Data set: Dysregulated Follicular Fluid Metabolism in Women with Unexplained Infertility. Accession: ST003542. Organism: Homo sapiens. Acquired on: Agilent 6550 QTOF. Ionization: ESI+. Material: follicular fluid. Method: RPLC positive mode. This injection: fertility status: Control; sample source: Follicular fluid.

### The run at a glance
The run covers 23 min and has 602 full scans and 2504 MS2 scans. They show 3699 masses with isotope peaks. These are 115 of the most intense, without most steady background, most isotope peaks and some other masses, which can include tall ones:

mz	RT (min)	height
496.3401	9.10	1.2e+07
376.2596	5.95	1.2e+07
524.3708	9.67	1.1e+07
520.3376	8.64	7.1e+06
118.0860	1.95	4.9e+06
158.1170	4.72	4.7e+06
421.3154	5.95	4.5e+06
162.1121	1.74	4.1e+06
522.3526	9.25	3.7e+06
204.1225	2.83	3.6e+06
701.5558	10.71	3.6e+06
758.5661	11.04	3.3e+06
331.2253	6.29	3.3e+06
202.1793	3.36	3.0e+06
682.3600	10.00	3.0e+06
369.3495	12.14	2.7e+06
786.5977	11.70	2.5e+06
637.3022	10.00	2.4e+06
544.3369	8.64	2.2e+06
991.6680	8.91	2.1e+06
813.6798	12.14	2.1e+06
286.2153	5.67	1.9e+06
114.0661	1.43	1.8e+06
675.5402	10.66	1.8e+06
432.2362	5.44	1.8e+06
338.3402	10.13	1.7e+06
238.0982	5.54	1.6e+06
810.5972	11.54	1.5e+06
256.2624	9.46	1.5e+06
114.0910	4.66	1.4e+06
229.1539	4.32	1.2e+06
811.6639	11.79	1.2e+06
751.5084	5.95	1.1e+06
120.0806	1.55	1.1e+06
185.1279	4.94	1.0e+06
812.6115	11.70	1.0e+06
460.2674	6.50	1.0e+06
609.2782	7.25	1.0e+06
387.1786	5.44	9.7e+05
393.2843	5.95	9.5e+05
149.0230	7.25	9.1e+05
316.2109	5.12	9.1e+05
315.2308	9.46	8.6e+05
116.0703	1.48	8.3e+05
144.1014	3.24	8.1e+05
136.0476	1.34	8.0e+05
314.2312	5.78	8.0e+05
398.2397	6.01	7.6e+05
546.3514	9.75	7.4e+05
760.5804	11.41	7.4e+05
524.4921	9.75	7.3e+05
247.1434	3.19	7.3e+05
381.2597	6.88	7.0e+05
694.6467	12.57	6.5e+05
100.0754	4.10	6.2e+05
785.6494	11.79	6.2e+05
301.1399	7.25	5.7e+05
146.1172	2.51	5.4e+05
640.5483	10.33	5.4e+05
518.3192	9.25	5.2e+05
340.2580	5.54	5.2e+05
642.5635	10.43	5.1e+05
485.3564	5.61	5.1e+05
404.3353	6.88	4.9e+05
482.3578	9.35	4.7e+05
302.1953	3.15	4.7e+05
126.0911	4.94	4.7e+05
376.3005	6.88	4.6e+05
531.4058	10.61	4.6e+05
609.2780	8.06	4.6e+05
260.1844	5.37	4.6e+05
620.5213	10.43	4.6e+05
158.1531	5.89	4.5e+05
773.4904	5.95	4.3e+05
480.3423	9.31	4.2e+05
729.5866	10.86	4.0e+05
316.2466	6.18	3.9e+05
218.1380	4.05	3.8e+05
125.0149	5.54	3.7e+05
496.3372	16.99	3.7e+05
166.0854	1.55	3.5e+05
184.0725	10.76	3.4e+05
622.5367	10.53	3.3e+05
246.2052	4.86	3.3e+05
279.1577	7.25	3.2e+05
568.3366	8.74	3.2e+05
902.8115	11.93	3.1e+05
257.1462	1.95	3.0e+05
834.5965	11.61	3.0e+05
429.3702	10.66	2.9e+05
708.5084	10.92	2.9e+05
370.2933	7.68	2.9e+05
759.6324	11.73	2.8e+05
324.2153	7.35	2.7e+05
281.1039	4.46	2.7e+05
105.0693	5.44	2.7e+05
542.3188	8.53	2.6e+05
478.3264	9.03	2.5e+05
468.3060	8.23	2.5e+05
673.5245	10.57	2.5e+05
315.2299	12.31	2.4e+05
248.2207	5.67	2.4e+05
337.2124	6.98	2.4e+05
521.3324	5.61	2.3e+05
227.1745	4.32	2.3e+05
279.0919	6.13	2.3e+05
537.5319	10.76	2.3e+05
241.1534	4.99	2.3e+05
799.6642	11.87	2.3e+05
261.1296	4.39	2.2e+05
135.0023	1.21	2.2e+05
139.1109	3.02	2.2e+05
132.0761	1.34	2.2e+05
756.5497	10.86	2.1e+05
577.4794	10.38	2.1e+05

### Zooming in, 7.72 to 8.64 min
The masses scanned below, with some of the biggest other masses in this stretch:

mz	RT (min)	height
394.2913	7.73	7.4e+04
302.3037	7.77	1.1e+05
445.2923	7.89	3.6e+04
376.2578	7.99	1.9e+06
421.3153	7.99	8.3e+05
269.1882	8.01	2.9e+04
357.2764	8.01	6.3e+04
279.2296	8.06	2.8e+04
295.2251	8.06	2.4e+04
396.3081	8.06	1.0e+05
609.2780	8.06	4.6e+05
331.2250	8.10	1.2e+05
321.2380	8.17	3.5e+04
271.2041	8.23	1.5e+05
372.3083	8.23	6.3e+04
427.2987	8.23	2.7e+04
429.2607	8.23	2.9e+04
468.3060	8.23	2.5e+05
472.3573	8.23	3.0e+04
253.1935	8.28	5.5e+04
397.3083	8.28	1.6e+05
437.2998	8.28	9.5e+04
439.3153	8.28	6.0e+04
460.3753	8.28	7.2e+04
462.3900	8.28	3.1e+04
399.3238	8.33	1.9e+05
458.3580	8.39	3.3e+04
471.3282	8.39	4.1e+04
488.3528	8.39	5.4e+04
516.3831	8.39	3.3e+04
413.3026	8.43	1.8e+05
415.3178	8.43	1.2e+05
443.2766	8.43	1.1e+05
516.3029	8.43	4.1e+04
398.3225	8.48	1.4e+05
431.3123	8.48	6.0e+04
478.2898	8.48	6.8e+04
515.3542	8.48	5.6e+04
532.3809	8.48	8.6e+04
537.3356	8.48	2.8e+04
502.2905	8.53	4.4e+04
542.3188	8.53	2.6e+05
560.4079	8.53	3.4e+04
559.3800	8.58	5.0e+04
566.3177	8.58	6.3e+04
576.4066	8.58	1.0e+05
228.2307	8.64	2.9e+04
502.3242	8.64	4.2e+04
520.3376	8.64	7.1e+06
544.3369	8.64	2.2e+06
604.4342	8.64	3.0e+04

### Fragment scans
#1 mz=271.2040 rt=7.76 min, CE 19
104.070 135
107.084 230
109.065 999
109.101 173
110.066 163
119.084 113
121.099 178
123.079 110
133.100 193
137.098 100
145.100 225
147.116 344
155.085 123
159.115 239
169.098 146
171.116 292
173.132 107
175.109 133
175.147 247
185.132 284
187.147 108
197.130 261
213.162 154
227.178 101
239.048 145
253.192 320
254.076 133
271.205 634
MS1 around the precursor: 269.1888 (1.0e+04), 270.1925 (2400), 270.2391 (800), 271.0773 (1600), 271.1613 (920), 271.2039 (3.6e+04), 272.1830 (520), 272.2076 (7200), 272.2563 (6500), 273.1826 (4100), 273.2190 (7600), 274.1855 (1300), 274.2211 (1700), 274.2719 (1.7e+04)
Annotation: Composition C19H27O+; not identified further.
Ranked candidates for C19H26O [M+H]+:
0.08 Androstadienoned, CC12C=CCC1C1CCC3=CC(=O)CCC3(C)C1CC2
0.05 CC12CCC(=O)C=C1CCC1C2CCC23CC2CCC13
0.05 CC1CC=C2C1CCC1C2CCC2=CC(=O)CCC21C
0.82 not listed
Fragment ions:
271.205 = C19H27O+ precursor
253.192 = C19H25+ (loss of H2O)
227.178 = C17H23+ (loss of C2H4O)
213.162 = C16H21+ (loss of C3H6O)
197.130 = C15H17+ (loss of C4H10O)
187.147 = C14H19+ (loss of C5H8O)
185.132 = C14H17+ (loss of C5H10O)
175.147 = C13H19+ (loss of C6H8O)
173.132 = C13H17+ (loss of C6H10O)
171.116 = C13H15+
155.085 = C12H11+
147.116 = C11H15+
145.100 = C11H13+
133.100 = C10H13+
123.079 = C8H11O+
119.084 = C9H11+
109.101 = C8H13+
109.065 = C7H9O+
107.084 = C8H11+

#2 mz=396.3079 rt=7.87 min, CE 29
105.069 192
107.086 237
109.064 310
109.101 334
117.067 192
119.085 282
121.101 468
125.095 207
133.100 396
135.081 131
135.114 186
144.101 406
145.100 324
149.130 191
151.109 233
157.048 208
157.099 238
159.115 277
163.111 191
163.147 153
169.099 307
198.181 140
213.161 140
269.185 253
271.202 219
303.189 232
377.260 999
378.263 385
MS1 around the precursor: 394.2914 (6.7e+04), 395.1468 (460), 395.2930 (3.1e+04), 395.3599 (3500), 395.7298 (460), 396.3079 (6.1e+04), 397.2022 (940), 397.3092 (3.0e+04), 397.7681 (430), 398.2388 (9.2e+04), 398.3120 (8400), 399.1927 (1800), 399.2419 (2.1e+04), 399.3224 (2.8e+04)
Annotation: Ion formula probably C23H42NO4+. Some main peaks are unassigned, so the spectrum may be mixed.

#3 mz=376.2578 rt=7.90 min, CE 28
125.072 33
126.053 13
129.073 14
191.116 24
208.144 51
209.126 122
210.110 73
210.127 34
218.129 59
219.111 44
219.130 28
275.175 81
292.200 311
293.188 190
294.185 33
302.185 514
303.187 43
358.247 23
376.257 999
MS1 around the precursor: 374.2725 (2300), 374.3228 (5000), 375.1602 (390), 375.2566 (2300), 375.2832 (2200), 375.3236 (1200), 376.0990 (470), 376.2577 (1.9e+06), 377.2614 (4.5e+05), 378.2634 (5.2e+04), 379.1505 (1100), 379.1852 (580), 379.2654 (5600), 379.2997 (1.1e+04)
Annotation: Composition C21H34N3O3+; not identified further. Class: Benzene and substituted derivatives.
Fragment ions:
376.257 = C21H34N3O3+ precursor
358.247 = C21H32N3O2+ (loss of H2O)
302.185 = C17H24N3O2+ (loss of C4H10O)
294.185 = C20H24NO+
292.200 = C16H26N3O2+ (loss of C5H8O)
219.111 = C12H15N2O2+
218.129 = C14H18O2+•
210.110 = C11H16NO3+
209.126 = C11H17N2O2+
208.144 = C11H18N3O+
191.116 = C11H15N2O+

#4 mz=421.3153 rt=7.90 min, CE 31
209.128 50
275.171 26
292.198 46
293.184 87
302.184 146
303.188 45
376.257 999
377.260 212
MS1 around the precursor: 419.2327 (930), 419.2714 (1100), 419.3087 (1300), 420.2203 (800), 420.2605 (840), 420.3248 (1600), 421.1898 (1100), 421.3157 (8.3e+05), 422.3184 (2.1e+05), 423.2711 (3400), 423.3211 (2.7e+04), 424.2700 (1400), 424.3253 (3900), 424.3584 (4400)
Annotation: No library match. Tentative formulas, best first: C23H41N4O3+ 0.41. Neutral losses: C2H7N to 376.257.

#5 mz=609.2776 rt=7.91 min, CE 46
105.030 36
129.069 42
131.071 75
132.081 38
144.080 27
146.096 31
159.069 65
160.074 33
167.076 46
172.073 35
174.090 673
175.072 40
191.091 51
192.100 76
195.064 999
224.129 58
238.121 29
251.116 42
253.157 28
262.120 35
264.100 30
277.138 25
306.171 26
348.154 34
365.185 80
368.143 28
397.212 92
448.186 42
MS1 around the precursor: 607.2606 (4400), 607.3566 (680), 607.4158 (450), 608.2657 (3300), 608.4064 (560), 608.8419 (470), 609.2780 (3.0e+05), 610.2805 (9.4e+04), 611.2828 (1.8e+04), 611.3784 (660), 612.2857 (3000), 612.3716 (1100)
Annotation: Level 3: C33H40N2O9 | [M+H]+ | Reserpine or isomer | COC(=O)C1C2CC3c4[nH]c5cc(OC)ccc5c4CCN3CC2CC(OC(=O)c2cc(OC)c(OC)c(OC)c2)C1OC.
Fragment ions:
397.212 = C28H29O2+
365.185 = C22H25N2O3+
238.121 = C16H16NO+
195.064 = C10H11O4+
192.100 = C11H14NO2+
174.090 = C11H12NO+
160.074 = C10H10NO+
144.080 = C10H10N+

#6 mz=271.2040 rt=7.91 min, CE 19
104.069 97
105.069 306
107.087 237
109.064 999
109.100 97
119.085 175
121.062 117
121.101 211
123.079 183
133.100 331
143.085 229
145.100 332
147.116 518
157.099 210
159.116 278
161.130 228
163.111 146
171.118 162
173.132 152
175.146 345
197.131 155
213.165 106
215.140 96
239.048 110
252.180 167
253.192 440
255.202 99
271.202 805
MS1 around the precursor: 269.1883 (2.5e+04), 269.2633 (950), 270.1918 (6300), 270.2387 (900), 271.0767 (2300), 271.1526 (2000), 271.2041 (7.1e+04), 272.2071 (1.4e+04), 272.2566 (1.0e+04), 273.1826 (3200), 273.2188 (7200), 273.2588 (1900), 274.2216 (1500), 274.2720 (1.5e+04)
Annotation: Composition C19H27O+; not identified further.
Fragment ions:
271.202 = C19H27O+ precursor
253.192 = C19H25+ (loss of H2O)
197.131 = C15H17+ (loss of C4H10O)
175.146 = C13H19+ (loss of C6H8O)
173.132 = C13H17+ (loss of C6H10O)
163.111 = C11H15O+
159.116 = C12H15+
147.116 = C11H15+
145.100 = C11H13+
143.085 = C11H11+
133.100 = C10H13+
123.079 = C8H11O+
121.101 = C9H13+
119.085 = C9H11+
109.100 = C8H13+
109.064 = C7H9O+
105.069 = C8H9+

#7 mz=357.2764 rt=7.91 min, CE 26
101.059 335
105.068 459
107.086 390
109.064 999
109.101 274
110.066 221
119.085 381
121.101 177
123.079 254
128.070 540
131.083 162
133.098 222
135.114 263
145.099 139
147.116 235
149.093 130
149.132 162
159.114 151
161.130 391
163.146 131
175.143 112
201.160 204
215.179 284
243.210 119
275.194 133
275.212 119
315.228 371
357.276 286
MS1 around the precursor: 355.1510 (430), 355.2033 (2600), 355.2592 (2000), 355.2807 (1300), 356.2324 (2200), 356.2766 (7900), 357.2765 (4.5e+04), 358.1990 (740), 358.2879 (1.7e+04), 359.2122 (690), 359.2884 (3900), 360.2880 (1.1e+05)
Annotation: Composition C24H37O2+; not identified further. Class: Steroids and steroid derivatives.
Fragment ions:
357.276 = C24H37O2+ precursor
315.228 = C21H31O2+ (loss of C3H6)
243.210 = C18H27+
215.179 = C16H23+
149.132 = C11H17+
147.116 = C11H15+
145.099 = C11H13+
123.079 = C8H11O+
121.101 = C9H13+
119.085 = C9H11+
109.101 = C8H13+
109.064 = C7H9O+
107.086 = C8H11+
105.068 = C8H9+
101.059 = C5H9O2+

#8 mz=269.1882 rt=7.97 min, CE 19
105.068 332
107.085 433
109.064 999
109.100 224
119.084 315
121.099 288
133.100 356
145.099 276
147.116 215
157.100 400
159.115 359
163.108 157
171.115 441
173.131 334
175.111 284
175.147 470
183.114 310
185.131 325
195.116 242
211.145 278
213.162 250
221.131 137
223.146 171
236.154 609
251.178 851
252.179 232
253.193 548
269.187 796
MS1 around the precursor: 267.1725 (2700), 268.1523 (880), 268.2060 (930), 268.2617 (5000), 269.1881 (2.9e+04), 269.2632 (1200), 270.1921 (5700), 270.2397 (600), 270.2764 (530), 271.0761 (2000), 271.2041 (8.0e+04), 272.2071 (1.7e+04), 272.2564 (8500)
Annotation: Composition C19H25O+; not identified further.
Fragment ions:
269.187 = C19H25O+ precursor
251.178 = C19H23+ (loss of H2O)
236.154 = C18H20+•
221.131 = C17H17+
213.162 = C16H21+ (loss of C3H4O)
195.116 = C15H15+ (loss of C4H10O)
185.131 = C14H17+ (loss of C5H8O)
175.147 = C13H19+ (loss of C6H6O)
175.111 = C12H15O+ (loss of C7H10)
173.131 = C13H17+ (loss of C6H8O)
171.115 = C13H15+ (loss of C6H10O)
159.115 = C12H15+
157.100 = C12H13+
147.116 = C11H15+
145.099 = C11H13+
133.100 = C10H13+
119.084 = C9H11+
109.100 = C8H13+
109.064 = C7H9O+
107.085 = C8H11+
105.068 = C8H9+

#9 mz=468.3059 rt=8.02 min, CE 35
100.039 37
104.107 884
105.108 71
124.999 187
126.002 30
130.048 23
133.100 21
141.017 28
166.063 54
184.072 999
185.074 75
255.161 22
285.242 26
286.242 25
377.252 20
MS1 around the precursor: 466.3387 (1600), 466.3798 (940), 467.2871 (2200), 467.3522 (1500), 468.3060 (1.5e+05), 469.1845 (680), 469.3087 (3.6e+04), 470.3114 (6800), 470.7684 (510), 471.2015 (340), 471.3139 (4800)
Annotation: Level 3: LPC 14:0 | C22H46NO7P | [M+H]+.
Fragment ions:
184.072 = C5H15NO4P+
166.063 = C12H8N+
124.999 = C2H6O4P+
104.107 = C5H14NO+

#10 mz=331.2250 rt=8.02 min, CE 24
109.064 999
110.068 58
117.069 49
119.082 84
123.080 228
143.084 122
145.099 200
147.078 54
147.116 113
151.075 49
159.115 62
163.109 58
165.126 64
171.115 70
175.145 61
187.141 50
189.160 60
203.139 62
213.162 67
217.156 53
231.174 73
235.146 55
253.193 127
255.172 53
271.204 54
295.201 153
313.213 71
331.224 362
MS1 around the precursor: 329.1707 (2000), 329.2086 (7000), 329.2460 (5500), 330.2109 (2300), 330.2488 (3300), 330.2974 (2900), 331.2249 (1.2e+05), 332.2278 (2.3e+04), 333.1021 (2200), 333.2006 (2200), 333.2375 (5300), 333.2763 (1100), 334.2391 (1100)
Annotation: Tentatively hydroxyprogesterone, CC(=O)C1(O)CCC2C3CCC4=CC(=O)CCC4(C)C3CCC21C (C21H30O3, [M+H]+). Class: Steroids and steroid derivatives.
Ranked candidates for C21H30O3 [M+H]+:
0.54 hydroxyprogesterone, CC(=O)C1(O)CCC2C3CCC4=CC(=O)CCC4(C)C3CCC21C
0.11 16alpha-hydroxyprogesterone, CC(=O)C1C(O)CC2C3CCC4=CC(=O)CCC4(C)C3CCC21C
0.05 CC(=O)C1CCC2(O)C3CCC4=CC(=O)CCC4(C)C3CCC12C
0.05 CC(=O)C1(O)CC(C)C2C3CCC4=CC(=O)CCC4C3CCC21C
0.03 15beta-Hydroxyprogesterone, CC(=O)C1CC(O)C2C3CCC4=CC(=O)CCC4(C)C3CCC12C
0.22 not listed
Fragment ions:
331.224 = C21H31O3+ precursor
313.213 = C21H29O2+ (loss of H2O)
271.204 = C19H27O+ (loss of C2H4O2)
255.172 = C18H23O+ (loss of C3H8O2)
253.193 = C19H25+ (loss of C2H6O3)
235.146 = C18H19+
231.174 = C16H23O+
213.162 = C16H21+
171.115 = C13H15+
165.126 = C11H17O+
159.115 = C12H15+
151.075 = C9H11O2+
147.116 = C11H15+
143.084 = C11H11+
123.080 = C8H11O+
117.069 = C9H9+
109.064 = C7H9O+

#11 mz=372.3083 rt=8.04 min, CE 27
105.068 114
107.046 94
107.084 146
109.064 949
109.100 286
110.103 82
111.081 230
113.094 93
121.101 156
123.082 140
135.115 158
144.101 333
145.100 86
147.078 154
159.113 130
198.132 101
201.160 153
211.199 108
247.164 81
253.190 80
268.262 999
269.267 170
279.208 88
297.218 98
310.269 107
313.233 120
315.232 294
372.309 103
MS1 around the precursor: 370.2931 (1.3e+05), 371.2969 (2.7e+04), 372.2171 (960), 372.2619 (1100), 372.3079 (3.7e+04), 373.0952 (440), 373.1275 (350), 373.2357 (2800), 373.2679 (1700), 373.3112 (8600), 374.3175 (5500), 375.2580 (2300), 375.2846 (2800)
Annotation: Ion formula probably C21H42NO4+. This scan alone may not settle the call.
Fragment ions:
372.309 = C21H42NO4+ precursor
268.262 = C17H34NO+
145.100 = C11H13+
144.101 = C7H14NO2+
121.101 = C9H13+
111.081 = C7H11O+
109.100 = C8H13+
109.064 = C7H9O+
107.084 = C8H11+

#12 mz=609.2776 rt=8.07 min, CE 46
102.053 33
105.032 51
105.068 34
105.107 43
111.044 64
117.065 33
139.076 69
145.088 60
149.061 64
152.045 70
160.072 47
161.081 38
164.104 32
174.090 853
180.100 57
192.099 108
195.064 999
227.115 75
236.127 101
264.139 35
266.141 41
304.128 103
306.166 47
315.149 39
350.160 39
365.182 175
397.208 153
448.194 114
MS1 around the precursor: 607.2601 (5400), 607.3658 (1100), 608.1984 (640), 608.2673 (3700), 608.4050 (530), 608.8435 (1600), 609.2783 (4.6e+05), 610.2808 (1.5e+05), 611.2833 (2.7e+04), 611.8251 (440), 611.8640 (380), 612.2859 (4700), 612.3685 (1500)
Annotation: C33H40N2O9, [M+H]+: Reserpine or an isomer (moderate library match). COC(=O)C1C2CC3c4[nH]c5cc(OC)ccc5c4CCN3CC2CC(OC(=O)c2cc(OC)c(OC)c(OC)c2)C1OC. Compound class: Alkaloids and derivatives / Yohimbine alkaloids.
Fragment ions:
397.208 = C23H29N2O4+
365.182 = C19H27NO6+•
304.128 = C17H20O5+•
236.127 = C13H18NO3+
195.064 = C10H11O4+
174.090 = C11H12NO+
161.081 = C7H13O4+
111.044 = C6H7O2+

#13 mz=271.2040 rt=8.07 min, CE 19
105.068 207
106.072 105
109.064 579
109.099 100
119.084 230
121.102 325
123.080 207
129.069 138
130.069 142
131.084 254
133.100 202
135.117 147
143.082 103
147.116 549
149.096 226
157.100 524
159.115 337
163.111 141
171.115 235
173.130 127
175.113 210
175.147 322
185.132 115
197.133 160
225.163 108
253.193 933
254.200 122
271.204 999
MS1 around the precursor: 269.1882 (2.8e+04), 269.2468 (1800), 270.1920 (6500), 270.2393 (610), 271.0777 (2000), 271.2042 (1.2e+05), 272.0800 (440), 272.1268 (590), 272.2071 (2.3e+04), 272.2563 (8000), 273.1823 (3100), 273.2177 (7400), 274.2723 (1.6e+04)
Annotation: Composition C19H27O+; not identified further. Class: Steroids and steroid derivatives.
Fragment ions:
271.204 = C19H27O+ precursor
253.193 = C19H25+ (loss of H2O)
225.163 = C17H21+ (loss of C2H6O)
185.132 = C14H17+ (loss of C5H10O)
175.147 = C13H19+ (loss of C6H8O)
171.115 = C13H15+
163.111 = C11H15O+
159.115 = C12H15+
157.100 = C12H13+
149.096 = C10H13O+
147.116 = C11H15+
133.100 = C10H13+
131.084 = C10H11+
129.069 = C10H9+
123.080 = C8H11O+
119.084 = C9H11+
109.099 = C8H13+
109.064 = C7H9O+

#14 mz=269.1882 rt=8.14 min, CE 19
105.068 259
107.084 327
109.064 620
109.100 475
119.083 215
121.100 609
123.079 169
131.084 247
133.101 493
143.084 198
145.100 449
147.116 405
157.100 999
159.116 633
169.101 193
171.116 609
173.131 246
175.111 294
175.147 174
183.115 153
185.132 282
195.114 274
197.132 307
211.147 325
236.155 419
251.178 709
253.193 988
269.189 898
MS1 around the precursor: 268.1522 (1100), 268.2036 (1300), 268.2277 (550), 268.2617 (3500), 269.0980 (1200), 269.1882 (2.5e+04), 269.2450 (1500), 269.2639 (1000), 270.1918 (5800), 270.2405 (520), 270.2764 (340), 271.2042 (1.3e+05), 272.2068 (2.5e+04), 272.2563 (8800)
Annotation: Composition C19H25O+; not identified further.
Fragment ions:
269.189 = C19H25O+ precursor
251.178 = C19H23+ (loss of H2O)
236.155 = C18H20+•
211.147 = C16H19+ (loss of C3H6O)
197.132 = C15H17+ (loss of C4H8O)
185.132 = C14H17+ (loss of C5H8O)
175.147 = C13H19+ (loss of C6H6O)
175.111 = C12H15O+ (loss of C7H10)
173.131 = C13H17+ (loss of C6H8O)
171.116 = C13H15+ (loss of C6H10O)
169.101 = C13H13+
159.116 = C12H15+
157.100 = C12H13+
147.116 = C11H15+
145.100 = C11H13+
143.084 = C11H11+
133.101 = C10H13+
131.084 = C10H11+
123.079 = C8H11O+
121.100 = C9H13+
109.100 = C8H13+
109.064 = C7H9O+
107.084 = C8H11+

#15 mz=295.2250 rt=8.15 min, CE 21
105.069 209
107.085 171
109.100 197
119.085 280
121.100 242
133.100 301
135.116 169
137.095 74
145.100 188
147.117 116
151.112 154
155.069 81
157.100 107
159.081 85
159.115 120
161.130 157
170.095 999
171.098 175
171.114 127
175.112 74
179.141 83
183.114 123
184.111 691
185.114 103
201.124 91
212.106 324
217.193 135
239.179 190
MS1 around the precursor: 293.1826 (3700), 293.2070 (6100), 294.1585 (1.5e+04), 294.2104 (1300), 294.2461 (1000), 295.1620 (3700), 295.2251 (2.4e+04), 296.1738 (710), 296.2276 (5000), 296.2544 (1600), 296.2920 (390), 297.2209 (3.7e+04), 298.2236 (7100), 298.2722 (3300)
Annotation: Ion formula probably C18H31O3+.

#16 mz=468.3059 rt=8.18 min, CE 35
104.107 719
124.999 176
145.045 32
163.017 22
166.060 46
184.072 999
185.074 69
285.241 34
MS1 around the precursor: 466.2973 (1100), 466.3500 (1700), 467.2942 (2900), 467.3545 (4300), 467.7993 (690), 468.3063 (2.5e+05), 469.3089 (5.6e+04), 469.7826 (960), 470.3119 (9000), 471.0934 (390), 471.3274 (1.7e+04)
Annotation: LPC 14:0, C22H46NO7P, [M+H]+; lysophosphatidylcholine by its class-specific fragments.
Fragment ions:
184.072 = C5H15NO4P+
124.999 = C2H6O4P+
104.107 = C5H14NO+

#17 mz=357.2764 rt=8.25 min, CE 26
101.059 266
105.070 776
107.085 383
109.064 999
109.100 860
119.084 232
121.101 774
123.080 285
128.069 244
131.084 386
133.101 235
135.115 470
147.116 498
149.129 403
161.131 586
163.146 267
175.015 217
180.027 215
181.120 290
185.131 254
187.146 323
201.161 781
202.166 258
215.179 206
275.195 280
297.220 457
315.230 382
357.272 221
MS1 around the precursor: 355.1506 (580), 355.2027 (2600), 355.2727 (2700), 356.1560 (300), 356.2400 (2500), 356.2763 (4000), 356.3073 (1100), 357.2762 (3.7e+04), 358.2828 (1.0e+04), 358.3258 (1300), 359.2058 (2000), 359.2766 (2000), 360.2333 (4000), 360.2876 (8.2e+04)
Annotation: Composition C24H37O2+; not identified further.
Fragment ions:
315.230 = C21H31O2+ (loss of C3H6)
297.220 = C21H29O+ (loss of C3H8O)
187.146 = C14H19+
185.131 = C14H17+
181.120 = C11H17O2+
161.131 = C12H17+
147.116 = C11H15+
135.115 = C10H15+
133.101 = C10H13+
131.084 = C10H11+
123.080 = C8H11O+
121.101 = C9H13+
119.084 = C9H11+
109.100 = C8H13+
109.064 = C7H9O+
107.085 = C8H11+
105.070 = C8H9+
101.059 = C5H9O2+

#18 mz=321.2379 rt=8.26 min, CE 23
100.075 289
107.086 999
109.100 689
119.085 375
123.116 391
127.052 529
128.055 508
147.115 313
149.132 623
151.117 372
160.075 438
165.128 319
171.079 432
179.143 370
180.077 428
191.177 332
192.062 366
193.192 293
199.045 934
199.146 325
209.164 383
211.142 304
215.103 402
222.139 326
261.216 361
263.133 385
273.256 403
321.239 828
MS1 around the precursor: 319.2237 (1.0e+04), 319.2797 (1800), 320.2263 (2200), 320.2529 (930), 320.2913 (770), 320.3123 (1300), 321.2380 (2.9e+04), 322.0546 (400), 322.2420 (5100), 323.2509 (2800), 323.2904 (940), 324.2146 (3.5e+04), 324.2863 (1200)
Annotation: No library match. No confident formula. Neutral losses: C2H4O2 to 261.216. Small ions: 123.116 C9H15+, 119.085 C9H11+, 109.100 C8H13+, 100.075 C5H10NO+.

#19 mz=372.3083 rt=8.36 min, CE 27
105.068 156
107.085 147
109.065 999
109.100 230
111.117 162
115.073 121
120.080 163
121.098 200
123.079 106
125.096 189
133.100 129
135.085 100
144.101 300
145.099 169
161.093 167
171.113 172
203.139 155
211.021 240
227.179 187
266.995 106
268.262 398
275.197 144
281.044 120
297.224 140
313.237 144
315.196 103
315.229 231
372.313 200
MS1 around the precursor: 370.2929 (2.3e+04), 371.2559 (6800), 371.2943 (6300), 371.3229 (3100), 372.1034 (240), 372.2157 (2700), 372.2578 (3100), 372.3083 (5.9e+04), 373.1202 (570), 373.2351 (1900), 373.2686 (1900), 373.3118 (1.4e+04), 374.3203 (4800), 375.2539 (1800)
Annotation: Ion formula probably C21H42NO4+.
Fragment ions:
372.313 = C21H42NO4+ precursor
313.237 = C18H33O4+ (loss of C3H9N)
268.262 = C17H34NO+
144.101 = C7H14NO2+
133.100 = C10H13+
125.096 = C8H13O+
123.079 = C8H11O+
120.080 = C8H10N+
111.117 = C8H15+
109.100 = C8H13+
109.065 = C7H9O+
107.085 = C8H11+

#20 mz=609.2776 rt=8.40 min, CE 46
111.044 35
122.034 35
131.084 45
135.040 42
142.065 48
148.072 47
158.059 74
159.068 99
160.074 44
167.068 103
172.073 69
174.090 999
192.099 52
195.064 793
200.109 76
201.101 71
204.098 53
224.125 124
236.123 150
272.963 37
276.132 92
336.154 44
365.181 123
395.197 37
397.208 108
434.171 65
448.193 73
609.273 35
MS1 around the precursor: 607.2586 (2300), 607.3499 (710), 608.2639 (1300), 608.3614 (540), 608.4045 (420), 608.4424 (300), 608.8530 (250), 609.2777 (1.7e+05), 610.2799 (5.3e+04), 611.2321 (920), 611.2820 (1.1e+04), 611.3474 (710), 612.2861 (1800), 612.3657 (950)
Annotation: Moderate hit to Reserpine, c12c([nH]c3cc(OC)ccc13)C1CC3C(CC(OC(=O)c4cc(OC)c(OC)c(OC)c4)C(OC)C3C(=O)OC)CN1CC2; C33H40N2O9 as [M+H]+. The formula is firmer than the structure. (Alkaloids and derivatives / Yohimbine alkaloids).
Fragment ions:
609.273 = C33H41N2O9+ precursor
448.193 = C23H30NO8+
195.064 = C10H11O4+
174.090 = C11H12NO+
111.044 = C6H7O2+

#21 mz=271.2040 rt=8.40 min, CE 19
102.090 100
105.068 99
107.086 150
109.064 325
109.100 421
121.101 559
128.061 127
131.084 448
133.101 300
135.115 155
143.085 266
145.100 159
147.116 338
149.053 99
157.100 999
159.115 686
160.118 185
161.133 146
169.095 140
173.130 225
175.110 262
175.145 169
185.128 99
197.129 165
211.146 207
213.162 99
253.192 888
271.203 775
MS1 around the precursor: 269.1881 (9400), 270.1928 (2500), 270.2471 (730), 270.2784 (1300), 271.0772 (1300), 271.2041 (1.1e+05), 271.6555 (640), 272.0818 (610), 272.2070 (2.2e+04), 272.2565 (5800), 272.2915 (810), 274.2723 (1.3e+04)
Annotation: Composition C19H27O+; not identified further. Class: Steroids and steroid derivatives.
Fragment ions:
271.203 = C19H27O+ precursor
253.192 = C19H25+ (loss of H2O)
213.162 = C16H21+ (loss of C3H6O)
211.146 = C16H19+ (loss of C3H8O)
175.110 = C12H15O+ (loss of C7H12)
159.115 = C12H15+
157.100 = C12H13+
147.116 = C11H15+
145.100 = C11H13+
143.085 = C11H11+
135.115 = C10H15+
133.101 = C10H13+
131.084 = C10H11+
128.061 = C10H8+•
121.101 = C9H13+
109.100 = C8H13+
109.064 = C7H9O+

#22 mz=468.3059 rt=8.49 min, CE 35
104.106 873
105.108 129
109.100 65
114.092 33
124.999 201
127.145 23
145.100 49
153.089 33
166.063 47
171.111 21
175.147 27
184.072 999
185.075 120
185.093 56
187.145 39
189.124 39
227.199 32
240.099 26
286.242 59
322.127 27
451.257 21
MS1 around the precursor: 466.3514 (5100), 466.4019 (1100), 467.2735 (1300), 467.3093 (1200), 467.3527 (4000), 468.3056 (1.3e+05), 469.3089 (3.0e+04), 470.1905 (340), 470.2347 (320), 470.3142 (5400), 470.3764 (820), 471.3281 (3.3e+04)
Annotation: Level 3: LPC 14:0 | C22H46NO7P | [M+H]+.
Fragment ions:
185.093 = C6H18O4P+
184.072 = C5H15NO4P+
166.063 = C12H8N+
145.100 = C11H13+
124.999 = C2H6O4P+
109.100 = C8H13+
104.106 = C5H14NO+

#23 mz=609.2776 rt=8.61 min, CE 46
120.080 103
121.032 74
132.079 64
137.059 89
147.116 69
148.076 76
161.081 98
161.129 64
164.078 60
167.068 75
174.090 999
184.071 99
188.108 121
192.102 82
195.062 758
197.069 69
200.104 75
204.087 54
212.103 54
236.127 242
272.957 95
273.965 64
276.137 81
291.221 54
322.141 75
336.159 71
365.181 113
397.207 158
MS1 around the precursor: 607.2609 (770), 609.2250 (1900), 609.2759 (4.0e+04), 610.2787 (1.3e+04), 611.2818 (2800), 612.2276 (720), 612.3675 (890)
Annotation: [M+H]+ of C33H40N2O9, probably Reserpine, COC(=O)C1C2CC3c4[nH]c5cc(OC)ccc5c4CCN3CC2CC(OC(=O)c2cc(OC)c(OC)c(OC)c2)C1OC.
Ranked candidates for C33H40N2O9 [M+H]+:
0.73 Reserpine, COC(=O)C1C2CC3c4[nH]c5cc(OC)ccc5c4CCN3CC2CC(OC(=O)c2cc(OC)c(OC)c(OC)c2)C1OC
0.20 Methoserpidine, COC(=O)C1C2CC3c4[nH]c5ccc(OC)cc5c4CCN3CC2CC(OC(=O)c2cc(OC)c(OC)c(OC)c2)C1OC
0.03 COC(=O)C1C(OC)C(OC(=O)c2cc(OC)c(OC)c(OC)c2)CC2CCN3CCc4c([nH]c5cc(OC)ccc45)C3C21
0.04 not listed
Fragment ions:
397.207 = C20H31NO7+•
365.181 = C19H27NO6+•
322.141 = C20H20NO3+
276.137 = C19H18NO+
236.127 = C13H18NO3+
174.090 = C11H12NO+
161.081 = C7H13O4+
147.116 = C11H15+
137.059 = C8H9O2+
120.080 = C8H10N+

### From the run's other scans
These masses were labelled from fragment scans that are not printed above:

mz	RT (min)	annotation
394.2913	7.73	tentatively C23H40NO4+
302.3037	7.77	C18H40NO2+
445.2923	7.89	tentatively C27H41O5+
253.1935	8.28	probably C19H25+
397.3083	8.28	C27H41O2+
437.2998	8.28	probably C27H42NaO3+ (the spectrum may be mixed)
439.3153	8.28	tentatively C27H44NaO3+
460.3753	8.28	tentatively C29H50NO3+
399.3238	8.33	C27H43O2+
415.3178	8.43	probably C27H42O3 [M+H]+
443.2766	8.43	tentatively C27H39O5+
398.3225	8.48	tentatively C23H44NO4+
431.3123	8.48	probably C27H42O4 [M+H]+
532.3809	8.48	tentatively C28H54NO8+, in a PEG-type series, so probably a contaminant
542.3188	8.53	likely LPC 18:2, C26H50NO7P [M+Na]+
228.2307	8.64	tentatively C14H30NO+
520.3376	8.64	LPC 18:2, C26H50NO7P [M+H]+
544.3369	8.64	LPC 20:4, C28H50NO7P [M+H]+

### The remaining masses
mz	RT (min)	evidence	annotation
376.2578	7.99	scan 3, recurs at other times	C21H34N3O3+ (perhaps background, or a peak's tail)
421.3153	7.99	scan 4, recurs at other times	unknown (perhaps background, or a peak's tail)
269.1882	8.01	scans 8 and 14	C19H25O+
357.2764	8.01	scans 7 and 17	C24H37O2+
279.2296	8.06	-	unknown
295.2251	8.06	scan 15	tentatively C18H31O3+
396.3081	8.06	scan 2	tentatively C23H42NO4+ (the spectrum may be mixed)
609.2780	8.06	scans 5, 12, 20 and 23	likely Reserpine, C33H40N2O9 [M+H]+, often an added standard
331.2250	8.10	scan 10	tentatively hydroxyprogesterone, C21H30O3 [M+H]+
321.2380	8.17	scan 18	unknown
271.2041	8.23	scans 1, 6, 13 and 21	C19H27O+
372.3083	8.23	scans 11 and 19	tentatively C21H42NO4+
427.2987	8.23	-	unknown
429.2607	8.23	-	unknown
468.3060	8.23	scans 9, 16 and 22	LPC 14:0, C22H46NO7P [M+H]+
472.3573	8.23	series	probably an ethoxylated polymer, one of a series 44.026 Da apart in neutral mass
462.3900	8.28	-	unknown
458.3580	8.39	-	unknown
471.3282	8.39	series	probably an ethoxylated polymer, one of a series 44.026 Da apart in neutral mass
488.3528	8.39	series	probably an ethoxylated polymer, one of a series 44.026 Da apart in neutral mass
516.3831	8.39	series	probably an ethoxylated polymer, one of a series 44.026 Da apart in neutral mass
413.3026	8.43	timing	probably [M+H-H2O]+ of the molecule that gives 431.3123 (C27H42O4)
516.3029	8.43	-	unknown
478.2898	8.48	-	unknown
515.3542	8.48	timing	probably [M+H]+ of the molecule that gives 532.3809 (tentatively C28H50O8), in a PEG-type series, so probably a contaminant
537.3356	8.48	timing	probably [M+Na]+ of the molecule that gives 532.3809 (tentatively C28H50O8), in a PEG-type series, so probably a contaminant
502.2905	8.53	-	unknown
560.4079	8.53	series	probably an ethoxylated polymer, one of a series 44.026 Da apart in neutral mass
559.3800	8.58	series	probably an ethoxylated polymer, one of a series 44.026 Da apart in neutral mass
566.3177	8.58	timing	probably [M+Na]+ of the molecule that gives 544.3369 (LPC 20:4)
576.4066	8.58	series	probably an ethoxylated polymer, one of a series 44.026 Da apart in neutral mass
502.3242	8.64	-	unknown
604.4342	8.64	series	probably an ethoxylated polymer, one of a series 44.026 Da apart in neutral mass

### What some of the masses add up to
- At 8.48 min, 2 masses probably come from one molecule, C27H42O4: 431.3123 [M+H]+ and 413.3026 [M+H-H2O]+.
- At 8.48 min, 3 masses probably come from one molecule, C28H50O8, in a PEG-type series, so probably a contaminant: 532.3809 [M+NH4]+, 515.3542 [M+H]+ and 537.3356 [M+Na]+.
- At 8.64 min, 2 masses probably come from one molecule, LPC 20:4 (C28H50NO7P): 544.3369 [M+H]+ and 566.3177 [M+Na]+.